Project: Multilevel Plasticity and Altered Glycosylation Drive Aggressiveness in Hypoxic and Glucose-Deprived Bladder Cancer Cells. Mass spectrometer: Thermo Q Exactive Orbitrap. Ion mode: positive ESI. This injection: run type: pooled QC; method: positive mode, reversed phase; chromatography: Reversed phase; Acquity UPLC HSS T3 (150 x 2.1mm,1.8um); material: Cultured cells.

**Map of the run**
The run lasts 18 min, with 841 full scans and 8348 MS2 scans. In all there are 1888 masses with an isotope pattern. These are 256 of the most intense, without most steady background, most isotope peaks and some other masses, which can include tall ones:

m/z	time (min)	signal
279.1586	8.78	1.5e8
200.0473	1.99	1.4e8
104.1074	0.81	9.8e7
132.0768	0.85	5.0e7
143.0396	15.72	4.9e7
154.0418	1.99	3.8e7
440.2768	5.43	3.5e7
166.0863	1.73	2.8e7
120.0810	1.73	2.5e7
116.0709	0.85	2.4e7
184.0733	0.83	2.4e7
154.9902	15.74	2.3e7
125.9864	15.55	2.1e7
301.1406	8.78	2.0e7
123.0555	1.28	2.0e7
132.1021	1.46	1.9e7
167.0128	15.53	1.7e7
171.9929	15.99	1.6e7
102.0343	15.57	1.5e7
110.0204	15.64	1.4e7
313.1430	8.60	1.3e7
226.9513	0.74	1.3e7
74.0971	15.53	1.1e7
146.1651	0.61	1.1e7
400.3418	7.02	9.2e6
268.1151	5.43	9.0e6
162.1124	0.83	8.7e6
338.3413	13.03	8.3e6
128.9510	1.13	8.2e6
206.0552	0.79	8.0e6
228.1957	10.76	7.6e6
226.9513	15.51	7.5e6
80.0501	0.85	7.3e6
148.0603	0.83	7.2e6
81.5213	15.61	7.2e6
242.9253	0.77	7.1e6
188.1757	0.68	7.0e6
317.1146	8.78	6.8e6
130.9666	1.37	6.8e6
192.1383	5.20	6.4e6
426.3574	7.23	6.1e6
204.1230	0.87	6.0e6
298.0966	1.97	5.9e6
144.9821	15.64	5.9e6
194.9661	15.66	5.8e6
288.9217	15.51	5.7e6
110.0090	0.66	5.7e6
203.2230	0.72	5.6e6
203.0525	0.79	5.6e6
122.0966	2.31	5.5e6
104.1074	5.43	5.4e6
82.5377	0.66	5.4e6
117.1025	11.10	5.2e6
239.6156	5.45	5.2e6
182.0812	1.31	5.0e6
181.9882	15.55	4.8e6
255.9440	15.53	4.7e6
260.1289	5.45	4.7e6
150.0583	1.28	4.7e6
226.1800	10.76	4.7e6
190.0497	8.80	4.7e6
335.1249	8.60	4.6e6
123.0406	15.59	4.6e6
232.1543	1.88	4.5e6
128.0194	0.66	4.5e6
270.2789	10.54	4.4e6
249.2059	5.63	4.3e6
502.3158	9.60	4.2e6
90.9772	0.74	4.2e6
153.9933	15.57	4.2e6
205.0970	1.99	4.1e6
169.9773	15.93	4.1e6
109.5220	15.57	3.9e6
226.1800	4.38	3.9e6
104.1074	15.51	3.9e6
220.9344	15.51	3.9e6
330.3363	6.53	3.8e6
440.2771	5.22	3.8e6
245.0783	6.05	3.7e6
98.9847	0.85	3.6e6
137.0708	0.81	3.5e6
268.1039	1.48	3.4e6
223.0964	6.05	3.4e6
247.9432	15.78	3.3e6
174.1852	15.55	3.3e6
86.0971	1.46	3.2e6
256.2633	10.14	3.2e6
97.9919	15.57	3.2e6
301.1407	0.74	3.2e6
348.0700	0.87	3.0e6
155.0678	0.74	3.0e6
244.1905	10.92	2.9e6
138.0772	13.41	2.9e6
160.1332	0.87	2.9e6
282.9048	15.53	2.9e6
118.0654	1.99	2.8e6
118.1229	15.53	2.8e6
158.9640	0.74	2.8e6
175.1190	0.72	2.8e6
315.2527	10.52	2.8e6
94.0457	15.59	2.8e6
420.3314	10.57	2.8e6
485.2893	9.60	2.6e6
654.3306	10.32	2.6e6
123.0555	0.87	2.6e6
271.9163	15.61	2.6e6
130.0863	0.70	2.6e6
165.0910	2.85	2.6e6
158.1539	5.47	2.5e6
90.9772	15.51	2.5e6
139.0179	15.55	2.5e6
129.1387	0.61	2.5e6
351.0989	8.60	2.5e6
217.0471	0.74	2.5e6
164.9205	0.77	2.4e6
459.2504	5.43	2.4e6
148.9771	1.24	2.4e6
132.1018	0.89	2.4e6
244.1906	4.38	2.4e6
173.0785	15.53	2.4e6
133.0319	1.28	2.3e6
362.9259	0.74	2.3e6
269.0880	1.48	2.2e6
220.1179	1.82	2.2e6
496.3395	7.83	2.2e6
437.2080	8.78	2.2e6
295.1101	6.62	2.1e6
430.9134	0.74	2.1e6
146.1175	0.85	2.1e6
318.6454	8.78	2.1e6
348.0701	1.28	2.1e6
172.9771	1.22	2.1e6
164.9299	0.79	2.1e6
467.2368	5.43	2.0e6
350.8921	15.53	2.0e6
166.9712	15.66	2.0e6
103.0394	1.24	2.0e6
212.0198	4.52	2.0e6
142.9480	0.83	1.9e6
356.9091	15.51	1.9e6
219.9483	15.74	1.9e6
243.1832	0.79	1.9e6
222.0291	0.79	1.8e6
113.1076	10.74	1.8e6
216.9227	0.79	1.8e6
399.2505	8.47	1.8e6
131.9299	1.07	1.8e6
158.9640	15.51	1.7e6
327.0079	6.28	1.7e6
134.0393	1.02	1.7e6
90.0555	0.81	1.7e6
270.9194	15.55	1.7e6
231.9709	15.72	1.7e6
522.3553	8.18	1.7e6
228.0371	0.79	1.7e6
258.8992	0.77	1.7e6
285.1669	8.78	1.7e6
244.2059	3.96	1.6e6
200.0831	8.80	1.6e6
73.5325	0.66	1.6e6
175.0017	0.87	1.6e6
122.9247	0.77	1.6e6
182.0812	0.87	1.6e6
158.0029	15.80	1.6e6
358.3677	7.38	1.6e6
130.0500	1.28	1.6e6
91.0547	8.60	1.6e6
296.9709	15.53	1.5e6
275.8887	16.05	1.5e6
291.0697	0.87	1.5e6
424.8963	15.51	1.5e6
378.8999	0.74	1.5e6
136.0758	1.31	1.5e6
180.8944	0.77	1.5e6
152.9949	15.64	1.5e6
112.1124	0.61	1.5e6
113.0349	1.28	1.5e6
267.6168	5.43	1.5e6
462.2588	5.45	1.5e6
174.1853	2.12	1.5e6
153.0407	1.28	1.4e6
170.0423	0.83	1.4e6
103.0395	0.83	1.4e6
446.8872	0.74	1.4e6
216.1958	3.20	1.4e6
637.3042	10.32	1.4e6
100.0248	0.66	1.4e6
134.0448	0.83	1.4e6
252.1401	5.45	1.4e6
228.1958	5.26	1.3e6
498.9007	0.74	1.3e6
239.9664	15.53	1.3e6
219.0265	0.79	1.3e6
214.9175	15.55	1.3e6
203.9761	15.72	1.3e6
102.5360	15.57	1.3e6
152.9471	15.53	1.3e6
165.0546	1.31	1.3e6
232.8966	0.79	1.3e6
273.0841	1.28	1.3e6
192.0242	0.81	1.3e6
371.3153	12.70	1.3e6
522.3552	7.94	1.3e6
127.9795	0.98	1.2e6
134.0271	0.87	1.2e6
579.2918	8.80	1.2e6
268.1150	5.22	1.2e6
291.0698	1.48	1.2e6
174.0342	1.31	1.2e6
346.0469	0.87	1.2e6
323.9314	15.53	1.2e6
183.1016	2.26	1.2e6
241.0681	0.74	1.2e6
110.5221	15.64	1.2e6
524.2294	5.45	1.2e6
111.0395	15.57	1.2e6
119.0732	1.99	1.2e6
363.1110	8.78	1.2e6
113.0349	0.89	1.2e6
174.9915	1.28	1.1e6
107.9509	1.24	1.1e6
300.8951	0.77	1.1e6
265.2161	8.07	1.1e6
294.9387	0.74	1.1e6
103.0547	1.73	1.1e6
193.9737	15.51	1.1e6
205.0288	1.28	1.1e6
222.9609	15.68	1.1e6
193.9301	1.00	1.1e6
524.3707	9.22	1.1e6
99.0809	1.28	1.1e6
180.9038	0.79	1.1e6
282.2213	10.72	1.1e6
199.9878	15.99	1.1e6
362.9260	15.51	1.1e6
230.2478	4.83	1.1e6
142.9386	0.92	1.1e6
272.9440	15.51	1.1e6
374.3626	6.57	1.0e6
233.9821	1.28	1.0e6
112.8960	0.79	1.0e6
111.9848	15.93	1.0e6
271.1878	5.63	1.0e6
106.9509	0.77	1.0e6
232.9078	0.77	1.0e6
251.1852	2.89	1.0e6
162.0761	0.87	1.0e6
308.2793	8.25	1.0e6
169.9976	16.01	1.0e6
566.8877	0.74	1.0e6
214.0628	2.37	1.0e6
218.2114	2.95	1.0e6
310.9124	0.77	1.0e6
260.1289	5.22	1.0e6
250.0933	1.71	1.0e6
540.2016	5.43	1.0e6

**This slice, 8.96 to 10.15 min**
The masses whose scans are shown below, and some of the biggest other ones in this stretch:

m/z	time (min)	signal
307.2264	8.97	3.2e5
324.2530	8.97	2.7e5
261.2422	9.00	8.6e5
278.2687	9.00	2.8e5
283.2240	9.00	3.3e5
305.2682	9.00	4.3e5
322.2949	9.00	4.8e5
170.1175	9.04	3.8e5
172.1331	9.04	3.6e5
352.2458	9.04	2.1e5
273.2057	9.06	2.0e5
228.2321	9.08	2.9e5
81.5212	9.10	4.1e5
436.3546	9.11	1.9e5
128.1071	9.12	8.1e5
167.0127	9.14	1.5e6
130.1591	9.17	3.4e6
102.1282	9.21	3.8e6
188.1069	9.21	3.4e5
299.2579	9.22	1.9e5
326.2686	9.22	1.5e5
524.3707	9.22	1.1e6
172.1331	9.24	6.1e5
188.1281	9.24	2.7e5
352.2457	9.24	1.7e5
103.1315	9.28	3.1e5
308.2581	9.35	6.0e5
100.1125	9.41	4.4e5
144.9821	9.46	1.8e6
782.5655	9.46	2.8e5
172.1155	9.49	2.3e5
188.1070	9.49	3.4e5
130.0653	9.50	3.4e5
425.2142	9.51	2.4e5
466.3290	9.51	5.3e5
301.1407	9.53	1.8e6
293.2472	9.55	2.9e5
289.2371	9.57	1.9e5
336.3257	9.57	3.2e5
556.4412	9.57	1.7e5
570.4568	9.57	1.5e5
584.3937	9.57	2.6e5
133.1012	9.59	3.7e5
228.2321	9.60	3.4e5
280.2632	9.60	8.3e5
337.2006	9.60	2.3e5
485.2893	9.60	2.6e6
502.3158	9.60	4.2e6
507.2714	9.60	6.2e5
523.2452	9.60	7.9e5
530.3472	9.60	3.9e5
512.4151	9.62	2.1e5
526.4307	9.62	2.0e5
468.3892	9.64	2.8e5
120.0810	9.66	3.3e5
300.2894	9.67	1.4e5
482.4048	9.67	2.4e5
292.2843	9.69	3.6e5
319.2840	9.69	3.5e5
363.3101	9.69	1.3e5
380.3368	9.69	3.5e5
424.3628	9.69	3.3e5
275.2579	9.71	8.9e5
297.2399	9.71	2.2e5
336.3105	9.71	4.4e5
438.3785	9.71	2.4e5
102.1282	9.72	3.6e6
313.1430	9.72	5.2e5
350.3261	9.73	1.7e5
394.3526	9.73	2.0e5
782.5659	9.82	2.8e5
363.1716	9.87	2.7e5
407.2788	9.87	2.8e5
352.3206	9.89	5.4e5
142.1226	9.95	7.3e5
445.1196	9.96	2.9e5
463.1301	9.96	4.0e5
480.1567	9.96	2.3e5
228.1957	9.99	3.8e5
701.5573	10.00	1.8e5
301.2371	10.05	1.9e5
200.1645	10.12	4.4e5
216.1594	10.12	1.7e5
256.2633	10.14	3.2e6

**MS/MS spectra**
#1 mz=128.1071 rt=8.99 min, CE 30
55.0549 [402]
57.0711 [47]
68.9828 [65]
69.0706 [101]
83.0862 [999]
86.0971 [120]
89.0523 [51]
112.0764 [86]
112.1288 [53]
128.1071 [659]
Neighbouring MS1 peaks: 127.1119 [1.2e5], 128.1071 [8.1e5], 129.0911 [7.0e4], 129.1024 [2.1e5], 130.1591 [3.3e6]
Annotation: [M+H]+ of C7H13NO; best candidate, uncertain: N-Cyclohexylformamide, O=CNC1CCCCC1.
Peaks: 55.0549 C4H7+; 57.0711 C4H9+; 69.0706 C5H9+; 83.0862 C6H11+; 86.0971 C5H12N+; 112.0764 C6H10NO+; 128.1071 C7H14NO+ (precursor)
Ranked candidates for C7H13NO [M+H]+: N-Cyclohexylformamide, O=CNC1CCCCC1 0.54; Cyclohexanecarboxamide, NC(=O)C1CCCCC1 0.04; none of these 0.42

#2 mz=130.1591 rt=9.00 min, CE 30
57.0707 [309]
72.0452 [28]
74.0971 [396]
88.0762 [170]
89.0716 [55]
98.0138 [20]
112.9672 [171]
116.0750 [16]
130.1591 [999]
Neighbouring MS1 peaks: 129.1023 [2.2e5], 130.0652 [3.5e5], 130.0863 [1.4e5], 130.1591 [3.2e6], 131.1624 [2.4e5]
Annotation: Composition C8H20N+; not identified further. Class: Organonitrogen compounds.
Peaks: 57.0707 C4H9+; 74.0971 C4H12N+; 130.1591 C8H20N+ (precursor)

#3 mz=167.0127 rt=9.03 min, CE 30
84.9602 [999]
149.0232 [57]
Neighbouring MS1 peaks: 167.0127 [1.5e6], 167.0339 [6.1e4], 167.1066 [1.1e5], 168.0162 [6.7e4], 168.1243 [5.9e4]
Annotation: Likely inorganic or metal-containing ion.

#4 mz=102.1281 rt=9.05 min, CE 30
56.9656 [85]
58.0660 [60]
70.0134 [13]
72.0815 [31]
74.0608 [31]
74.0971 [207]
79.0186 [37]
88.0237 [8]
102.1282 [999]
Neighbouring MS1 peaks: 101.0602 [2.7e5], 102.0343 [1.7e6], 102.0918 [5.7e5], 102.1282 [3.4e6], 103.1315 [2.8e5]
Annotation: Ion C6H16N+, likely [M+H]+ of C6H15N; structure open. Class: Organonitrogen compounds.
Peaks: 58.0660 C3H8N+; 72.0815 C4H10N+; 74.0971 C4H12N+; 102.1282 C6H16N+ (precursor)
Ranked candidates for C6H15N [M+H]+: Triethylamine, CCN(CC)CC 0.55; none of these 0.45

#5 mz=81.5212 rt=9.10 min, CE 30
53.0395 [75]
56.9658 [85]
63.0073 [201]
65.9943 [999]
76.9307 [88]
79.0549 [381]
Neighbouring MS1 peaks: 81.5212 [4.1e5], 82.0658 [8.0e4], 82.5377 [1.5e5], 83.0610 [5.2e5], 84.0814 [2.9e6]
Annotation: No formula scored well. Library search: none.

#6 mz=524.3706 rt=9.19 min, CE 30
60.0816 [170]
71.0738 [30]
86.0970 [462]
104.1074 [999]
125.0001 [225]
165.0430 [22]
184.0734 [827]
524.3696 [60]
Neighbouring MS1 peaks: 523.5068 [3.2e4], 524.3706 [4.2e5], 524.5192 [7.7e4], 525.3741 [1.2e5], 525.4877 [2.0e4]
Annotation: lysophosphatidylcholine; LPC 18:0; C26H54NO7P; [M+H]+.
Peaks: 60.0816 C3H10N+; 86.0970 C5H12N+; 104.1074 C5H14NO+; 125.0001 C2H6O4P+; 184.0734 C5H15NO4P+; 524.3696 C26H55NO7P+ (precursor)

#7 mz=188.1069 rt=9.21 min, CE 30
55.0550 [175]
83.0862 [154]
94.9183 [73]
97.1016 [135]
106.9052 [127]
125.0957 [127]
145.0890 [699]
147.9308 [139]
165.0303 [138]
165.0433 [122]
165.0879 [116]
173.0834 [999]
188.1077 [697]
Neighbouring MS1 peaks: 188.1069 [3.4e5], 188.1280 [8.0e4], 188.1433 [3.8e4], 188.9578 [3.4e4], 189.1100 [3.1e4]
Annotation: Composition C12H14NO+; not identified further.
Peaks: 55.0550 C4H7+; 83.0862 C6H11+; 145.0890 C10H11N+•; 173.0834 C11H11NO+•; 188.1077 C12H14NO+ (precursor)

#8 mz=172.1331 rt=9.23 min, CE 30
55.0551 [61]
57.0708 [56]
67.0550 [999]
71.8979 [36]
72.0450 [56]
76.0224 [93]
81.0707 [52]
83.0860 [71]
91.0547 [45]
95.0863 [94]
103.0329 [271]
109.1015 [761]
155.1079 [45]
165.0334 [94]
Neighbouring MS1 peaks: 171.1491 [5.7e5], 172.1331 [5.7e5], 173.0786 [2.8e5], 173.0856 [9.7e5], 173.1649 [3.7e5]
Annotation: Composition C9H18NO2+; not identified further.
Peaks: 55.0551 C4H7+; 57.0708 C4H9+; 67.0550 C5H7+; 72.0450 C3H6NO+; 81.0707 C6H9+; 83.0860 C6H11+; 91.0547 C7H7+; 95.0863 C7H11+; 109.1015 C8H13+; 155.1079 C9H15O2+

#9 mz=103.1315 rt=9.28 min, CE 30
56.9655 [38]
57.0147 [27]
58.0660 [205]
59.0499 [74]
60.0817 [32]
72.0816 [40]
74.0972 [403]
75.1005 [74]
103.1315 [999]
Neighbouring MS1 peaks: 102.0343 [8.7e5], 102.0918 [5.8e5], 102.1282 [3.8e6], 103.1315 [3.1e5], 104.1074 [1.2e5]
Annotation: [M+H]+ of C6H15N; best candidate, uncertain: Triethylamine, CCN(CC)CC. Class: Organonitrogen compounds. The selected precursor is its M+1 isotope peak.

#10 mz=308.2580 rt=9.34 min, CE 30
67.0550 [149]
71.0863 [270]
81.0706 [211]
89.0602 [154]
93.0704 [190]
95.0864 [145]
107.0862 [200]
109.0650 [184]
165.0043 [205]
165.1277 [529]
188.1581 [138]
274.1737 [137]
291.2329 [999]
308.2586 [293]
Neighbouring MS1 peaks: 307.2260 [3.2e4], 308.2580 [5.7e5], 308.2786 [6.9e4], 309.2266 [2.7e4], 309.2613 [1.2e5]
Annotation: Composition C19H34NO2+; not identified further.
Peaks: 67.0550 C5H7+; 71.0863 C5H11+; 81.0706 C6H9+; 93.0704 C7H9+; 95.0864 C7H11+; 107.0862 C8H11+; 109.0650 C7H9O+; 165.1277 C11H17O+; 291.2329 C19H31O2+; 308.2586 C19H34NO2+ (precursor)

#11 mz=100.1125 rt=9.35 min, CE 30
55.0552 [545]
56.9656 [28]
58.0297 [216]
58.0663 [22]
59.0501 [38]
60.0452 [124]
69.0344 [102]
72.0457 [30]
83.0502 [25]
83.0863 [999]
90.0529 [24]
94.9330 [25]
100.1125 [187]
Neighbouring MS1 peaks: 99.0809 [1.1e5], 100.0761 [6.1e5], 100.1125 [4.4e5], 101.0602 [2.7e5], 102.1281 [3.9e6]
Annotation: Composition C6H14N+; not identified further. A better scan would help confirm this. The spectrum may be mixed.
Peaks: 55.0552 C4H7+; 83.0863 C6H11+; 100.1125 C6H14N+ (precursor)

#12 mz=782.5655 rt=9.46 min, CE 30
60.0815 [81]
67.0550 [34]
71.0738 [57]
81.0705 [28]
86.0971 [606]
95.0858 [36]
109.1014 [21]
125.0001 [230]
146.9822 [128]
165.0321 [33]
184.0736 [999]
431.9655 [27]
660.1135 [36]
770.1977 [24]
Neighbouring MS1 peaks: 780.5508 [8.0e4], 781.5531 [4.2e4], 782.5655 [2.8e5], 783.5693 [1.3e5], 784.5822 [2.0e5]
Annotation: Composition C42H82NNaO8P+; not identified further.
Peaks: 60.0815 C3H10N+; 86.0971 C5H12N+; 146.9822 C2H5NaO4P+

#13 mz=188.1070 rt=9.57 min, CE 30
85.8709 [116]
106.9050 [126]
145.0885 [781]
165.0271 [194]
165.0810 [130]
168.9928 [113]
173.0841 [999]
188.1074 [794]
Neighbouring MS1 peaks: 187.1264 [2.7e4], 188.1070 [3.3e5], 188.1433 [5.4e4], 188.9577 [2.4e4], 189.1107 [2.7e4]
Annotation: Ion C12H14NO+, likely [M+H]+ of C12H13NO; structure open.
Peaks: 145.0885 C10H11N+•; 173.0841 C11H11NO+•; 188.1074 C12H14NO+ (precursor)

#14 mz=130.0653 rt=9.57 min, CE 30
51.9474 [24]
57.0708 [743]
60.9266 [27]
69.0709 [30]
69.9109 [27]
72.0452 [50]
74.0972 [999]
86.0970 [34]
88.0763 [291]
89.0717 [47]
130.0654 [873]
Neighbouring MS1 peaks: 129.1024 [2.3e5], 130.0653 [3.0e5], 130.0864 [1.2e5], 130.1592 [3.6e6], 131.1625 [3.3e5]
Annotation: Small ions: 57.0708 C4H9+. No formula scored well. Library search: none. The spectrum may be mixed.

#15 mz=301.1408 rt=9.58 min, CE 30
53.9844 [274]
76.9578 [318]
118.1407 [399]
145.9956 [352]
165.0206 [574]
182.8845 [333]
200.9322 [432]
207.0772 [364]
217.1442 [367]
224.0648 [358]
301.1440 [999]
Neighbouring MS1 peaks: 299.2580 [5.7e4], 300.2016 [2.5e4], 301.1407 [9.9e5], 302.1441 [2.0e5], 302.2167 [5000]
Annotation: Composition C16H22NaO4+; not identified further. This ion alone may not settle the call. Much of the strong signal is not assigned to this ion.

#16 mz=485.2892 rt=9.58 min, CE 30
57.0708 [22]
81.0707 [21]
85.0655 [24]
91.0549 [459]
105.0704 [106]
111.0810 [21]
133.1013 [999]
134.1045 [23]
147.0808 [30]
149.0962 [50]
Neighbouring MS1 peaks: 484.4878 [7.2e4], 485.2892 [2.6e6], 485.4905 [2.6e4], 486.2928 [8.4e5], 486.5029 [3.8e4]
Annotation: C29H40O6, [M+H]+: CCCc1ccc(C2OC(C(O)CO)C3OC(c4ccc(CCC)cc4)OC(CCC)C3O2)cc1 or an isomer (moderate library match). (Benzene and substituted derivatives).
Peaks: 91.0549 C7H7+; 105.0704 C8H9+; 111.0810 C7H11O+; 133.1013 C10H13+; 147.0808 C10H11O+; 149.0962 C10H13O+

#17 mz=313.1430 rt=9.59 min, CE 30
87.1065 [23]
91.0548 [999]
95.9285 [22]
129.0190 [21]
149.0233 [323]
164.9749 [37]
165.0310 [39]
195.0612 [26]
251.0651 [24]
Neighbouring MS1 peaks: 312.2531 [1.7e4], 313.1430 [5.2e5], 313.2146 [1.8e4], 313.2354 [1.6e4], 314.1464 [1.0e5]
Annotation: Tentatively Benzyl butyl phthalate, CCCCOC(=O)c1ccccc1C(=O)OCc1ccccc1 or a related isomer (C19H20O4, [M+H]+). Class: Benzene and substituted derivatives.
Peaks: 91.0548 C7H7+; 149.0233 C8H5O3+

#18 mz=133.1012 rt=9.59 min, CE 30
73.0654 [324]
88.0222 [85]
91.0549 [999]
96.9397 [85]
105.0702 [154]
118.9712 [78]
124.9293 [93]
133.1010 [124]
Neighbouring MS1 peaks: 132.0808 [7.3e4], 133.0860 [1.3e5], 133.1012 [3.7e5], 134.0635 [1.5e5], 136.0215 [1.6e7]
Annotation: Composition C10H13+; not identified further. Possibly formed in the source.
Peaks: 91.0549 C7H7+; 105.0702 C8H9+; 133.1010 C10H13+ (precursor)

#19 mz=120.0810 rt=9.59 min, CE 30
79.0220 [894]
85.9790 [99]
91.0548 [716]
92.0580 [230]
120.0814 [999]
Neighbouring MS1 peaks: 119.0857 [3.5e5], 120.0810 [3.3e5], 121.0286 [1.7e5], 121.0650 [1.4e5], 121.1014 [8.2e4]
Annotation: Composition C8H10N+; not identified further. A better scan would help confirm this.

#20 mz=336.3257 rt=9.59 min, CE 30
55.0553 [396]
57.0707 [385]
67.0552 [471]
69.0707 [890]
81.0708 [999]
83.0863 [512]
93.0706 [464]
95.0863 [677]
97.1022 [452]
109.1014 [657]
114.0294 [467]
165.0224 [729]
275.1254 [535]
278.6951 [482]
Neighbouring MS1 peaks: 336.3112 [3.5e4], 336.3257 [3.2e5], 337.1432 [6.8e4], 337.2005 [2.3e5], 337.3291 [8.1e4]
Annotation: Best ion formula, uncertain: C22H42NO+.
Peaks: 55.0553 C4H7+; 57.0707 C4H9+; 67.0552 C5H7+; 69.0707 C5H9+; 81.0708 C6H9+; 83.0863 C6H11+; 93.0706 C7H9+; 95.0863 C7H11+; 97.1022 C7H13+; 109.1014 C8H13+

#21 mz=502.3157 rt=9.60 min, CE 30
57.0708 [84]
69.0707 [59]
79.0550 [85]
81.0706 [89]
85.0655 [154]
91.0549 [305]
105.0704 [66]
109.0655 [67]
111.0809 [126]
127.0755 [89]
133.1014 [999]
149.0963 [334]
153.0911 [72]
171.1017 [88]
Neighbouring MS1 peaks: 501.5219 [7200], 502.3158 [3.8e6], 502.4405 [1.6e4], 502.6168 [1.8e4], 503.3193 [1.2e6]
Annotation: Comes out with scan 16, and together they fit one molecule, C29H40O6, as [M+H]+ there and [M+NH4]+ here. Level 3: C29H40O6 | [M+NH4]+ | CCCc1ccc(C2OC(C(O)CO)C3OC(c4ccc(CCC)cc4)OC(CCC)C3O2)cc1 or isomer.
Peaks: 79.0550 C6H7+; 85.0655 C5H9O+; 91.0549 C7H7+; 105.0704 C8H9+; 109.0655 C7H9O+; 133.1014 C10H13+; 149.0963 C10H13O+; 153.0911 C9H13O2+; 171.1017 C9H15O3+

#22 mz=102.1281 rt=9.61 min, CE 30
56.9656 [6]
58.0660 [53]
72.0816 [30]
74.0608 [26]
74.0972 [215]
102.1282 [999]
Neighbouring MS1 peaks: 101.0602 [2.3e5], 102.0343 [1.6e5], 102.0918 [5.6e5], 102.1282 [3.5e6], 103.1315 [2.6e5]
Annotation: [M+H]+ of C6H15N, probably Triethylamine, CCN(CC)CC. Class: Organonitrogen compounds.
Peaks: 58.0660 C3H8N+; 72.0816 C4H10N+; 74.0972 C4H12N+; 102.1282 C6H16N+ (precursor)
Ranked candidates for C6H15N [M+H]+: Triethylamine, CCN(CC)CC 0.77; none of these 0.23

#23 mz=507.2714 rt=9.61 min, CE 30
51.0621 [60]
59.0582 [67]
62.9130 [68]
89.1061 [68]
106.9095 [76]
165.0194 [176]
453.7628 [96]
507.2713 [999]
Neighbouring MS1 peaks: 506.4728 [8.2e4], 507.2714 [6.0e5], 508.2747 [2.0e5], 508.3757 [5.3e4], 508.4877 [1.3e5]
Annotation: Appears at about the same time as scan 16, and together they fit one molecule, C29H40O6, as [M+H]+ there and [M+Na]+ here. That would make the ion C29H40NaO6+.

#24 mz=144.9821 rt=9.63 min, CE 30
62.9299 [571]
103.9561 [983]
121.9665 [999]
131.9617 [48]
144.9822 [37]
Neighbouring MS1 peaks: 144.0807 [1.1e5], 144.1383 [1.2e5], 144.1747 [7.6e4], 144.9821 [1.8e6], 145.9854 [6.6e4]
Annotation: Likely inorganic or metal-containing ion.

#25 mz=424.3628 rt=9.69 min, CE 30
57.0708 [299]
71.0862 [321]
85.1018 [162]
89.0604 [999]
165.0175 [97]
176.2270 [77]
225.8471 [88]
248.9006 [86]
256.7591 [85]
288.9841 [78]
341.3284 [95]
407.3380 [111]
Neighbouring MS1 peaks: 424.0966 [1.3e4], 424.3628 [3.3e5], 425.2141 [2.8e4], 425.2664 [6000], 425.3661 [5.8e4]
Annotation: Tentatively Laureth-5, CCCCCCCCCCCCOCCOCCOCCOCCOCCO or a related isomer (C22H46O6, [M+NH4]+). Class: Organooxygen compounds.
Peaks: 57.0708 C4H9+; 71.0862 C5H11+; 85.1018 C6H13+; 407.3380 C22H47O6+

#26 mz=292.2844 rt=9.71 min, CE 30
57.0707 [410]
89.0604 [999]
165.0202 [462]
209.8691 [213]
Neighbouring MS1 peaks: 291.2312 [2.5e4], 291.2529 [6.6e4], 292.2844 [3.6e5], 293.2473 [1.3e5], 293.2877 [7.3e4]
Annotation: Composition C16H38NO3+; not identified further. This ion alone may not settle the call.
Peaks: 57.0707 C4H9+

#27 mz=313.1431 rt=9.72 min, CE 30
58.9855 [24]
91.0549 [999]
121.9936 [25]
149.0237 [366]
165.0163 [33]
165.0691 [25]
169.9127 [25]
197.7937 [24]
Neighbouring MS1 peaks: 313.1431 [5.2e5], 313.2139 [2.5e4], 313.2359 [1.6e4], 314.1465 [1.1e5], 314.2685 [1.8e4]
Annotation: Tentatively Benzyl butyl phthalate, CCCCOC(=O)c1ccccc1C(=O)OCc1ccccc1 or a related isomer (C19H20O4, [M+H]+). Class: Benzene and substituted derivatives.
Peaks: 91.0549 C7H7+; 149.0237 C8H5O3+

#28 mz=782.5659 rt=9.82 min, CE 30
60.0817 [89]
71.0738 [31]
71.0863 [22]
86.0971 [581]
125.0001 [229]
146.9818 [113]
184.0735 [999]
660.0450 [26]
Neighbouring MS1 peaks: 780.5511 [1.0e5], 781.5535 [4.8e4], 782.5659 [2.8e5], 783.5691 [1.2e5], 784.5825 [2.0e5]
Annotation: Composition C42H82NNaO8P+; not identified further.
Peaks: 60.0817 C3H10N+; 86.0971 C5H12N+; 146.9818 C2H5NaO4P+

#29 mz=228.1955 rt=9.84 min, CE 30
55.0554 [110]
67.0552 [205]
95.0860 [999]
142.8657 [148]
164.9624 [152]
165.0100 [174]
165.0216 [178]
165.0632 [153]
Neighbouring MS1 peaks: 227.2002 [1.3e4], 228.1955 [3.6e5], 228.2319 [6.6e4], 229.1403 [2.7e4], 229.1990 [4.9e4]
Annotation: Composition C13H26NO2+; not identified further.
Peaks: 55.0554 C4H7+; 67.0552 C5H7+; 95.0860 C7H11+

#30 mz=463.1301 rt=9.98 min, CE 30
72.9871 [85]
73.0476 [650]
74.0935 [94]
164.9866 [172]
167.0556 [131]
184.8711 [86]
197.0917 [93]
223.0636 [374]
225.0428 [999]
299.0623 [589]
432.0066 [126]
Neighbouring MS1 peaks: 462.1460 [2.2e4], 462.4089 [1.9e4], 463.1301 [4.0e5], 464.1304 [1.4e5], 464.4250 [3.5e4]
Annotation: Likely siloxane background ion.

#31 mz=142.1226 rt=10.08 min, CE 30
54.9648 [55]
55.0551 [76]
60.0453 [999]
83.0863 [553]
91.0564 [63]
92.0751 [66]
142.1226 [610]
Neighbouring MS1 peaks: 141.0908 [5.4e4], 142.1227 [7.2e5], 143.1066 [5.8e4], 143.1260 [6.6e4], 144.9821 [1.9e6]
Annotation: Ion C8H16NO+, likely [M+H]+ of C8H15NO; structure open.
Peaks: 55.0551 C4H7+; 60.0453 C2H6NO+; 83.0863 C6H11+; 142.1226 C8H16NO+ (precursor)
Ranked candidates for C8H15NO [M+H]+: N-Cyclohexylacetamide, CC(=O)NC1CCCCC1 0.47; none of these 0.53

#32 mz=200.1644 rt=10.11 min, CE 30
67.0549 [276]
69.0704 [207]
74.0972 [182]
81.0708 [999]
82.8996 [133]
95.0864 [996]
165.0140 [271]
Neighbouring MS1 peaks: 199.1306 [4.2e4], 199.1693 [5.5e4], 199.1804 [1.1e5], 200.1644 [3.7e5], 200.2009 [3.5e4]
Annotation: Composition C11H22NO2+; not identified further.
Peaks: 67.0549 C5H7+; 69.0704 C5H9+; 81.0708 C6H9+; 95.0864 C7H11+

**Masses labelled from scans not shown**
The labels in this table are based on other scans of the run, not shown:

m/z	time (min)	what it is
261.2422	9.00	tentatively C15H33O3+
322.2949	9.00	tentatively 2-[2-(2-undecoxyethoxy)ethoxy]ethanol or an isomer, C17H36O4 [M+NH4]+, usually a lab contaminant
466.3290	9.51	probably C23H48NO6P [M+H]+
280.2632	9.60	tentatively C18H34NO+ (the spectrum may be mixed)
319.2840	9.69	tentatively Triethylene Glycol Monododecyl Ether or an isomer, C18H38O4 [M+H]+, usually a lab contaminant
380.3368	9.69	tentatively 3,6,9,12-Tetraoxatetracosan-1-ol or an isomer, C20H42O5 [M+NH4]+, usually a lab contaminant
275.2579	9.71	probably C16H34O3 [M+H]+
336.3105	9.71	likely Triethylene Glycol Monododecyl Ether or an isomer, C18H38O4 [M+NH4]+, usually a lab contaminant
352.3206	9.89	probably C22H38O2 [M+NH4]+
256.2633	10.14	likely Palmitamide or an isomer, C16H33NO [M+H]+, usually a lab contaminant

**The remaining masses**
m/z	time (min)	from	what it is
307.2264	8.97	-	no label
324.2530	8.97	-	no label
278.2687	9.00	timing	probably [M+NH4]+ of the molecule that gives 261.2422 (tentatively C15H32O3)
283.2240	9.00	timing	probably [M+Na]+ of the molecule that gives 261.2422 (tentatively C15H32O3)
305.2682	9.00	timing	probably [M+H]+ of the molecule that gives 322.2949 (tentatively 2-[2-(2-undecoxyethoxy)ethoxy]ethanol or an isomer), usually a lab contaminant
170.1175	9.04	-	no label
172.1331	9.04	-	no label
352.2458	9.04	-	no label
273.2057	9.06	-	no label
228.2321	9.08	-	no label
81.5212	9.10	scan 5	no label
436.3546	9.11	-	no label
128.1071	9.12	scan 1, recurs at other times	tentatively N-Cyclohexylformamide, C7H13NO [M+H]+ (perhaps background, or a peak's tail)
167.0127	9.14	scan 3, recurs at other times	probably an inorganic or metal-containing ion (perhaps background, or a peak's tail)
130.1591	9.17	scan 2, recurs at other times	C8H20N+ (perhaps background, or a peak's tail)
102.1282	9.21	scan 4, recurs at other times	probably C6H15N [M+H]+ (perhaps background, or a peak's tail)
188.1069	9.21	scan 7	C12H14NO+
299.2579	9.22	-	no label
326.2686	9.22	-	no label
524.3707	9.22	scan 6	LPC 18:0, C26H54NO7P [M+H]+
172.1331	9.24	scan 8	C9H18NO2+
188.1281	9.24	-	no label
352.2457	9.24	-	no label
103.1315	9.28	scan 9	perhaps an isotope peak of C6H16N+
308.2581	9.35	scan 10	C19H34NO2+
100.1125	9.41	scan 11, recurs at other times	probably C6H14N+ (the spectrum may be mixed) (perhaps background, or a peak's tail)
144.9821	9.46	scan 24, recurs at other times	probably an inorganic or metal-containing ion (perhaps background, or a peak's tail)
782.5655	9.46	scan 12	C42H82NNaO8P+
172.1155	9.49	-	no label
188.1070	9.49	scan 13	probably C12H13NO [M+H]+
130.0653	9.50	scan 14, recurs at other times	no label (perhaps background, or a peak's tail)
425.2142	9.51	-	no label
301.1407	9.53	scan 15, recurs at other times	probably C16H22NaO4+ (the spectrum may be mixed) (perhaps background, or a peak's tail)
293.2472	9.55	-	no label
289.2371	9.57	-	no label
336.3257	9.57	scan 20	tentatively C22H42NO+
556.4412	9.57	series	probably a PEG-type polymer or detergent, in a series with steps of C2H4O
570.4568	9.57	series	probably a PEG-type polymer or detergent, in a series with steps of C2H4O
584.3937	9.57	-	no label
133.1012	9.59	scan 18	probably C10H13+
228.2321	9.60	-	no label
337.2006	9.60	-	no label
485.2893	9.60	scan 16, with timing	probably [M+H]+ of the molecule that gives 502.3158 (C29H40O6)
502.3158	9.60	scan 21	tentatively CCCc1ccc(C2OC(C(O)CO)C3OC(c4ccc(CCC)cc4)OC(CCC)C3O2)cc1 or an isomer, C29H40O6 [M+NH4]+
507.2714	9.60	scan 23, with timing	probably [M+Na]+ of the molecule that gives 502.3158 (C29H40O6)
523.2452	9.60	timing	probably [M+K]+ of the molecule that gives 502.3158 (C29H40O6)
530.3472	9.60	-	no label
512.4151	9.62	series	probably a PEG-type polymer or detergent, in a series with steps of C2H4O
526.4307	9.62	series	probably a PEG-type polymer or detergent, in a series with steps of C2H4O
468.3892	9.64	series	probably a PEG-type polymer or detergent, in a series with steps of C2H4O
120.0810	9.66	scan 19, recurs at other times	probably C8H10N+ (perhaps background, or a peak's tail)
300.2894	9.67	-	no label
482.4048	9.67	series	probably a PEG-type polymer or detergent, in a series with steps of C2H4O
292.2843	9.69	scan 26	probably C16H38NO3+, in a PEG-type series, so probably a contaminant
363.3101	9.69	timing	probably [M+H]+ of the molecule that gives 380.3368 (tentatively 3,6,9,12-Tetraoxatetracosan-1-ol or an isomer), usually a lab contaminant
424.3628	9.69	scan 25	tentatively Laureth-5 or an isomer, C22H46O6 [M+NH4]+, usually a lab contaminant
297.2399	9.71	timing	probably [M+Na]+ of the molecule that gives 275.2579 (C16H34O3)
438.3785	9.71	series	probably a PEG-type polymer or detergent, in a series with steps of C2H4O
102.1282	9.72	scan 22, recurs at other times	likely Triethylamine, C6H15N [M+H]+, usually a lab contaminant (perhaps background, or a peak's tail)
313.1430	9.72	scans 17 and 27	tentatively Benzyl butyl phthalate or an isomer, C19H20O4 [M+H]+, usually a lab contaminant
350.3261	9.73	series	probably a PEG-type polymer or detergent, in a series with steps of C2H4O
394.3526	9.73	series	probably a PEG-type polymer or detergent, in a series with steps of C2H4O
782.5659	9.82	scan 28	C42H82NNaO8P+
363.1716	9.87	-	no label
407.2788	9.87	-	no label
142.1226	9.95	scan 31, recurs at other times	probably C8H15NO [M+H]+ (perhaps background, or a peak's tail)
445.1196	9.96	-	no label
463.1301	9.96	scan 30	probably a siloxane background ion
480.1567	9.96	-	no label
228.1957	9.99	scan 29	C13H26NO2+
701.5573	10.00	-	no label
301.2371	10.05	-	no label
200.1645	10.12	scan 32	C11H22NO2+
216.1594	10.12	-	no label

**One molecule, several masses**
- At 9.00 min, 2 masses probably come from one molecule, tentatively 2-[2-(2-undecoxyethoxy)ethoxy]ethanol or an isomer (C17H36O4), usually a lab contaminant: 322.2949 [M+NH4]+ and 305.2682 [M+H]+.
- At 9.00 min, 3 masses probably come from one molecule, C15H32O3: 261.2422 [M+H]+, 283.2240 [M+Na]+ and 278.2687 [M+NH4]+.
- At 9.60 min, 4 masses probably come from one molecule, tentatively CCCc1ccc(C2OC(C(O)CO)C3OC(c4ccc(CCC)cc4)OC(CCC)C3O2)cc1 or an isomer (C29H40O6): 502.3158 [M+NH4]+, 485.2893 [M+H]+, 507.2714 [M+Na]+ and 523.2452 [M+K]+.
- At 9.69 min, 2 masses probably come from one molecule, tentatively 3,6,9,12-Tetraoxatetracosan-1-ol or an isomer (C20H42O5), usually a lab contaminant: 380.3368 [M+NH4]+ and 363.3101 [M+H]+.
- At 9.71 min, 2 masses probably come from one molecule, C16H34O3: 275.2579 [M+H]+ and 297.2399 [M+Na]+.